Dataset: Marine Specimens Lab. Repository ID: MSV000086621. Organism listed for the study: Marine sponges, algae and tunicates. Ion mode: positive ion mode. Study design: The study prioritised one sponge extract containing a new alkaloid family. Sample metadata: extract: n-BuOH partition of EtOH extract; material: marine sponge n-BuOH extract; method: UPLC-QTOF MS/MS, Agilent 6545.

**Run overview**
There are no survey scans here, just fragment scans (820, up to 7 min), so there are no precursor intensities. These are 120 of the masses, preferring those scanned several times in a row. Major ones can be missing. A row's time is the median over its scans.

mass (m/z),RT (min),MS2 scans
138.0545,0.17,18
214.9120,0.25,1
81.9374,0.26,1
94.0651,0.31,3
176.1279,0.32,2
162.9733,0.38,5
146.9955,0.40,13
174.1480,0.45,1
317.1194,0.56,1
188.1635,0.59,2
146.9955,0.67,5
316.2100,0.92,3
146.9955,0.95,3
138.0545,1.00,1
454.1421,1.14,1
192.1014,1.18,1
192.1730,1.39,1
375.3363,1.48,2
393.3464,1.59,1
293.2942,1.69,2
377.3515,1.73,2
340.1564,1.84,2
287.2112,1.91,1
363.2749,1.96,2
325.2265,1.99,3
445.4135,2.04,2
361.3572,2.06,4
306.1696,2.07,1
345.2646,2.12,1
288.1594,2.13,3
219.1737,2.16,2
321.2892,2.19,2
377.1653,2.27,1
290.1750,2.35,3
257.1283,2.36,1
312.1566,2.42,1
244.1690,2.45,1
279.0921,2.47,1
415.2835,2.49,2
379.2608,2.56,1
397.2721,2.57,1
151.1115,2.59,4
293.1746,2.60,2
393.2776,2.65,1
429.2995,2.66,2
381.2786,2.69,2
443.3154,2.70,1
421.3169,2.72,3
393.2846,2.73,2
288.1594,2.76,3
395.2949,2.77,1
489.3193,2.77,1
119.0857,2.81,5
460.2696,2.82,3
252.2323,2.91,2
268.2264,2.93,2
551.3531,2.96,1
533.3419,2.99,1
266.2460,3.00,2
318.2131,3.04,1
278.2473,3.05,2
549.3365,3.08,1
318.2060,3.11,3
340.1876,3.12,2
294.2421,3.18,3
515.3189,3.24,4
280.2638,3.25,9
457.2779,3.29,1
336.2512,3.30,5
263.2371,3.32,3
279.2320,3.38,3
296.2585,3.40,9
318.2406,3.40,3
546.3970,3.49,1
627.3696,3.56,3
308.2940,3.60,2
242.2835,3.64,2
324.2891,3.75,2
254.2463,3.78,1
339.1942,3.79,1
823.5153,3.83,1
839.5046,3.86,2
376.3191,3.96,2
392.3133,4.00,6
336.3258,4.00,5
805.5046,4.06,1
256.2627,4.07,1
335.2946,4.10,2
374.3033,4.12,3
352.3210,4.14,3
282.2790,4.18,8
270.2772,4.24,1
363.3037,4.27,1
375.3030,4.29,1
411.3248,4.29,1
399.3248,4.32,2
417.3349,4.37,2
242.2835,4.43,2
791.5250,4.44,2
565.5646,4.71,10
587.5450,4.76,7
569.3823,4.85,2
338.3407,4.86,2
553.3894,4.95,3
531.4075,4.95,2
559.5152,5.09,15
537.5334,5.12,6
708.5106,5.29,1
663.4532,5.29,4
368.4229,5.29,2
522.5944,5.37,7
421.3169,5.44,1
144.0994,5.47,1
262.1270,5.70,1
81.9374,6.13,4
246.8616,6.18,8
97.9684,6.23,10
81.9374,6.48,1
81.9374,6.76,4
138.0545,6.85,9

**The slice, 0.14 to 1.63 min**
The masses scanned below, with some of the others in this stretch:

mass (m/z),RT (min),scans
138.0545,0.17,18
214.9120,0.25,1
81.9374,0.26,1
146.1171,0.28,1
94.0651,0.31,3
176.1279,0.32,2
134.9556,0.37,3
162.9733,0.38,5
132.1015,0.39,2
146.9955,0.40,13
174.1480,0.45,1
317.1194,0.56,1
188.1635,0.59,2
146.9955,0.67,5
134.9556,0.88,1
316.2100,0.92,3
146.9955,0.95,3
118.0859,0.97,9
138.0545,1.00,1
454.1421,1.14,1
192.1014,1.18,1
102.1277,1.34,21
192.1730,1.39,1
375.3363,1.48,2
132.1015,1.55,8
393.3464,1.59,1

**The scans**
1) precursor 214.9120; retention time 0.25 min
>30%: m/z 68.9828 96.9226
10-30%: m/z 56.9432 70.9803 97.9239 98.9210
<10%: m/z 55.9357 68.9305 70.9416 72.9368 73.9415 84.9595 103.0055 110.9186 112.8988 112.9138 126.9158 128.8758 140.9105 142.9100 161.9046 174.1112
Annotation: Reads as inorganic or metal-containing ion. Confidence 0.80.

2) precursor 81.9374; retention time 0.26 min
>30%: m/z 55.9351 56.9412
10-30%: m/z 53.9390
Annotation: Reads as inorganic or metal-containing ion. Confidence 0.80.

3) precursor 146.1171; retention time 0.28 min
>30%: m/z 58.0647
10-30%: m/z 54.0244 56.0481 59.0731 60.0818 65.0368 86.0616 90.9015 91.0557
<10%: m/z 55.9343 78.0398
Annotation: Ion formula C7H16NO2+; adduct and structure open. This scan alone may not settle the call. Confidence 0.97.
Peaks:
m/z 60.0818 C3H10N+
m/z 58.0647 C3H8N+
m/z 56.0481 C3H6N+

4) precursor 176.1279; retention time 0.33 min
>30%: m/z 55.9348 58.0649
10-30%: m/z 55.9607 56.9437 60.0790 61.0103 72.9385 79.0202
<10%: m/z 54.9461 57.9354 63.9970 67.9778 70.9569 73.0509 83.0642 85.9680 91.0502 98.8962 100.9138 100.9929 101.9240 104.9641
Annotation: Likely formula C8H17NO3 ([M+H]+, ion C8H18NO3+). Some main peaks are unassigned, so the spectrum may be mixed.

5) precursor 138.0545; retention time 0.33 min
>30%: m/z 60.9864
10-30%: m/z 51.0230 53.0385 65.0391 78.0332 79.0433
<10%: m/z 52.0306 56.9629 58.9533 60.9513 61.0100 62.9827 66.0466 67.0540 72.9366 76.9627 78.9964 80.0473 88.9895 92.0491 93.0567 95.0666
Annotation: Ion formula C7H8NO2+; adduct and structure open. Some main peaks are unassigned, so the spectrum may be mixed.

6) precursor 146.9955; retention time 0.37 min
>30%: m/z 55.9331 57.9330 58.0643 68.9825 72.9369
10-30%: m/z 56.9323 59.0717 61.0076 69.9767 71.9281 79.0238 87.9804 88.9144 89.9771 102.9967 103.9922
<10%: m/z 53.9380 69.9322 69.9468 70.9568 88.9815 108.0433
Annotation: Reads as inorganic or metal-containing ion. This scan alone may not settle the call. Confidence 0.77.

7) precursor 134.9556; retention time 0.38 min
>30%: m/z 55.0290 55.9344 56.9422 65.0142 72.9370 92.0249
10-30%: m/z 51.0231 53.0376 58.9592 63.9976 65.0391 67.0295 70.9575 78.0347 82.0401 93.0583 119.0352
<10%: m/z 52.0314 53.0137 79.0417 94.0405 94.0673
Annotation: Reads as iron adduct ion (FeC2H7OS+). Confidence 0.93.

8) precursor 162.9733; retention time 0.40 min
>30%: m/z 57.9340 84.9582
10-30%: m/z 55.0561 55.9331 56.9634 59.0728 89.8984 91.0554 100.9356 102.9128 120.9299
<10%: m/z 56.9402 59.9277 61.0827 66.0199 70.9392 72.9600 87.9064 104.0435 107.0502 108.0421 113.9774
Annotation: Reads as inorganic or metal-containing ion. This scan alone may not settle the call. Confidence 0.78.

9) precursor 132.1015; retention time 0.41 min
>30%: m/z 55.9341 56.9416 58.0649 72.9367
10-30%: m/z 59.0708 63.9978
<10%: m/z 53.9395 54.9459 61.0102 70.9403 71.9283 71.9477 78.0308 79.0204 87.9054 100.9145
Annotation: Tentative composition C6H14NO2+. This scan alone may not settle the call. Some main peaks are unassigned, so the spectrum may be mixed.

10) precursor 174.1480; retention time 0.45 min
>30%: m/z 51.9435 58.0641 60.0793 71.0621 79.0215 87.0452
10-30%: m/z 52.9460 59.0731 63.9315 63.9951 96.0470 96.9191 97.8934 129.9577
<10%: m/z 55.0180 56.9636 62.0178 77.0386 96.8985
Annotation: Ion formula C9H20NO2+; adduct and structure open. Some main peaks are unassigned, so the spectrum may be mixed.

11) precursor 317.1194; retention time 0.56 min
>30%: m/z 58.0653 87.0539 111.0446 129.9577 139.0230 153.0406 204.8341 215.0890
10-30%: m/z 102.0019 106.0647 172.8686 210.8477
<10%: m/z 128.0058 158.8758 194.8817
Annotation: Low-mass fragments fit 87.0539 C3H7N2O+, 58.0653 C3H8N+. No confident formula. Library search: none.

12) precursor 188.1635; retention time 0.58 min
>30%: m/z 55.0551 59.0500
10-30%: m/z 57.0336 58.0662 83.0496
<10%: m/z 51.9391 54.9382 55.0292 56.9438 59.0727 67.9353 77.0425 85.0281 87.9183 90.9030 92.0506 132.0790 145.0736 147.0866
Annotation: Likely formula C10H22NO2 ([M]+, ion C10H22NO2+). This scan alone may not settle the call. Confidence 0.83.
Peaks:
m/z 85.0281 C4H5O2+
m/z 83.0496 C5H7O+
m/z 59.0500 C3H7O+
m/z 58.0662 C3H8N+
m/z 57.0336 C3H5O+
m/z 55.0551 C4H7+
Possible structures for C10H22NO2 [M]+ (probability):
CCOC(=O)CCCC[N+](C)(C)C (in silico): 17%
other: 83%

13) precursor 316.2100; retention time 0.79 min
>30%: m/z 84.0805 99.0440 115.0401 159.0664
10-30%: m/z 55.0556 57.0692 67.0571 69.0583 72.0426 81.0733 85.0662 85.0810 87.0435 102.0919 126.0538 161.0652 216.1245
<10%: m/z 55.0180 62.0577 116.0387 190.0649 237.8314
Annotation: Likely formula C16H29NO5 ([M+H]+, ion C16H30NO5+). Confidence 0.95.
Peaks:
m/z 216.1245 C10H18NO4+
m/z 159.0664 C7H11O4+
m/z 126.0538 C6H8NO2+
m/z 115.0401 C5H7O3+
m/z 102.0919 C5H12NO+
m/z 99.0440 C5H7O2+
m/z 87.0435 C4H7O2+
m/z 85.0662 C5H9O+
m/z 84.0805 C5H10N+
m/z 57.0692 C4H9+
m/z 55.0556 C4H7+
m/z 55.0180 C3H3O+
Possible structures for C16H29NO5 [M+H]+ (probability):
COC(=O)CCC(=O)OCCN1C(C)(C)CC(O)CC1(C)C: 49%
C=C(CC(=O)OC)OOCCN1C(C)(C)CC(O)CC1(C)C: 15%
COC(=O)CCC(=O)OCCN1C(C)(C)CCC(O)C1(C)C: 6%
other: 30%

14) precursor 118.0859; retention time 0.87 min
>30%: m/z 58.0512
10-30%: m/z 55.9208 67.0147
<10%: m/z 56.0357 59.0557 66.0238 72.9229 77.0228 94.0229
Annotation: Ion formula C5H12NO2+; adduct and structure open. Some main peaks are unassigned, so the spectrum may be mixed.

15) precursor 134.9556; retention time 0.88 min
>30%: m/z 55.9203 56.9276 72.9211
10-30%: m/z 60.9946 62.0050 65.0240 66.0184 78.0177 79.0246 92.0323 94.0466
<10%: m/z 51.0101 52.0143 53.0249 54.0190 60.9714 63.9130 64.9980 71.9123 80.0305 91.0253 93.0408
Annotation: Reads as iron adduct ion (FeC2H7OS+). This scan alone may not settle the call. Confidence 0.95.

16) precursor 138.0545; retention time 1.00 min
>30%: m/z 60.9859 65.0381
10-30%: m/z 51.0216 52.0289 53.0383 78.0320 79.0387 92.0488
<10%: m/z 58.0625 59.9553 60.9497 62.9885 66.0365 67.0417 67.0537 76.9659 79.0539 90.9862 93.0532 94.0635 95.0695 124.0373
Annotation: Ion formula C7H8NO2+; adduct and structure open. This scan alone may not settle the call. Some main peaks are unassigned, so the spectrum may be mixed.

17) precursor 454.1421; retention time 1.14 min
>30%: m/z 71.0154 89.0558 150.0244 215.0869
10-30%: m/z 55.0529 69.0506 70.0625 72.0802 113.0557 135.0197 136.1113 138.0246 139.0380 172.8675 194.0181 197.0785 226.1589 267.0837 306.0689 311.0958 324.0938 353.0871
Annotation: Low-mass fragments fit 72.0802 C4H10N+, 55.0529 C4H7+. No confident formula. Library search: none.

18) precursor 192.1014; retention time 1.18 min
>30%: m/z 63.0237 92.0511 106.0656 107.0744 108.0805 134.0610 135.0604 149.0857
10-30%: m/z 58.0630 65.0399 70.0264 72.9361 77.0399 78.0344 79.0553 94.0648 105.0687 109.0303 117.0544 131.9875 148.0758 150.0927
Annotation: Ion formula C11H14NO2+; adduct and structure open. Confidence 0.99.
Peaks:
m/z 148.0758 C9H10NO+
m/z 134.0610 C8H8NO+
m/z 108.0805 C7H10N+
m/z 106.0656 C7H8N+
m/z 105.0687 C8H9+
m/z 94.0648 C6H8N+
m/z 79.0553 C6H7+
m/z 78.0344 C5H4N+
m/z 77.0399 C6H5+
m/z 65.0399 C5H5+
m/z 63.0237 C5H3+

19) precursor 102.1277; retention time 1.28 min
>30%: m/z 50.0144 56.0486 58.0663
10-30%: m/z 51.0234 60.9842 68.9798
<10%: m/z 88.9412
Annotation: Likely Triethylamine, CCN(CC)CC (C6H15N, [M+H]+).

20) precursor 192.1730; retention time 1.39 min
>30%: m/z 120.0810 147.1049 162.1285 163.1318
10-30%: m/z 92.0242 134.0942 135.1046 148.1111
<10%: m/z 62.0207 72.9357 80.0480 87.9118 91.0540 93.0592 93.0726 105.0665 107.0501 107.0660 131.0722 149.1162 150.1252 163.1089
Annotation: Tentative composition C13H22N+. This spectrum alone may not be enough to confirm it. Confidence 0.65.
Peaks:
m/z 162.1285 C11H16N+
m/z 120.0810 C8H10N+
m/z 91.0540 C7H7+
m/z 80.0480 C5H6N+

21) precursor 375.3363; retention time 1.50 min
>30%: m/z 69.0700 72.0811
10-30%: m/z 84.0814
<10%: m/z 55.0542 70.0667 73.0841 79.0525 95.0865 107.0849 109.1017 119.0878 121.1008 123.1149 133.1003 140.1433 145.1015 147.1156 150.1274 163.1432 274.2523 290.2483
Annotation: Likely formula C24H42N2O ([M+H]+, ion C24H43N2O+). Confidence 0.82.
Peaks:
m/z 274.2523 C19H32N+
m/z 147.1156 C11H15+
m/z 140.1433 C9H18N+
m/z 121.1008 C9H13+
m/z 107.0849 C8H11+
m/z 95.0865 C7H11+
m/z 84.0814 C5H10N+
m/z 72.0811 C4H10N+
m/z 69.0700 C5H9+

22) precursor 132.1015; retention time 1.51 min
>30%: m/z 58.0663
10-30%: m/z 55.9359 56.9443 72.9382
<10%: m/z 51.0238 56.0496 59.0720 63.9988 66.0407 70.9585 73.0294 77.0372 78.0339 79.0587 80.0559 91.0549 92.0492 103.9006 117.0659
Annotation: Likely formula C6H13NO2 ([M+H]+, ion C6H14NO2+). Confidence 0.72. Likely class: Carboxylic acids and derivatives.
Peaks:
m/z 58.0663 C3H8N+

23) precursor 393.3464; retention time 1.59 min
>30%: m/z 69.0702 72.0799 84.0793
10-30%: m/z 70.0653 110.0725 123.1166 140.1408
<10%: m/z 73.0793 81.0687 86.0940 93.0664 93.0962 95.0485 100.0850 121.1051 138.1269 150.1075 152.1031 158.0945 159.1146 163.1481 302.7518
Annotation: Ranked ion formulas (unconfirmed): C24H45N2O2+, score 0.52. The first would be C24H44N2O2 as [M+H]+. Assuming C24H45N2O2+: assigned product ions: 163.1481 C12H19+, 138.1269 C9H16N+, 123.1166 C9H15+, 95.0485 C6H7O+, 93.0664 C2H9N2O2+, 84.0793 C5H10N+, 81.0687 C6H9+, 72.0799 C4H10N+, 70.0653 C4H8N+, 69.0702 C5H9+. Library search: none. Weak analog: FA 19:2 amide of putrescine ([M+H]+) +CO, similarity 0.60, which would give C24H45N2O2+.

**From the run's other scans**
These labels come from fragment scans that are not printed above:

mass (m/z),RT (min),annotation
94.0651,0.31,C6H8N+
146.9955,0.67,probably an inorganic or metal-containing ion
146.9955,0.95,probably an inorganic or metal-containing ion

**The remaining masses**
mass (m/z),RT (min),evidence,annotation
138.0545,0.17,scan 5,probably C7H8NO2+ (the spectrum may be mixed)
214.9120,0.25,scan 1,probably an inorganic or metal-containing ion
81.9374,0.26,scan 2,probably an inorganic or metal-containing ion
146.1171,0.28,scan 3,probably C7H16NO2+
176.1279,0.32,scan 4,probably C8H17NO3 [M+H]+ (the spectrum may be mixed)
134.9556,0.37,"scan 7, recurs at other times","probably an iron adduct ion (perhaps background, or a peak's tail)"
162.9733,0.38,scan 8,probably an inorganic or metal-containing ion
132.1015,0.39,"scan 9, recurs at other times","tentatively C6H14NO2+ (the spectrum may be mixed) (perhaps background, or a peak's tail)"
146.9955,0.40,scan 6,probably an inorganic or metal-containing ion
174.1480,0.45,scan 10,probably C9H20NO2+ (the spectrum may be mixed)
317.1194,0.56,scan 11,unknown
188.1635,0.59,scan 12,probably C10H22NO2 [M]+
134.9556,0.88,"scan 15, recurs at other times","probably an iron adduct ion (perhaps background, or a peak's tail)"
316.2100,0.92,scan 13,probably C16H29NO5 [M+H]+
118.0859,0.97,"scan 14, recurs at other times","probably C5H12NO2+ (the spectrum may be mixed) (perhaps background, or a peak's tail)"
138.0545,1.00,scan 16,probably C7H8NO2+ (the spectrum may be mixed)
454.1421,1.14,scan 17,unknown
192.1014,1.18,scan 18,C11H14NO2+
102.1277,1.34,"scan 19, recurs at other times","likely Triethylamine, C6H15N [M+H]+, usually a lab contaminant (perhaps background, or a peak's tail)"
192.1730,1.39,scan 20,tentatively C13H22N+
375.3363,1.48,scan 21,probably C24H42N2O [M+H]+
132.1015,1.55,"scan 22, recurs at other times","probably C6H13NO2 [M+H]+ (perhaps background, or a peak's tail)"
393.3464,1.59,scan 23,unknown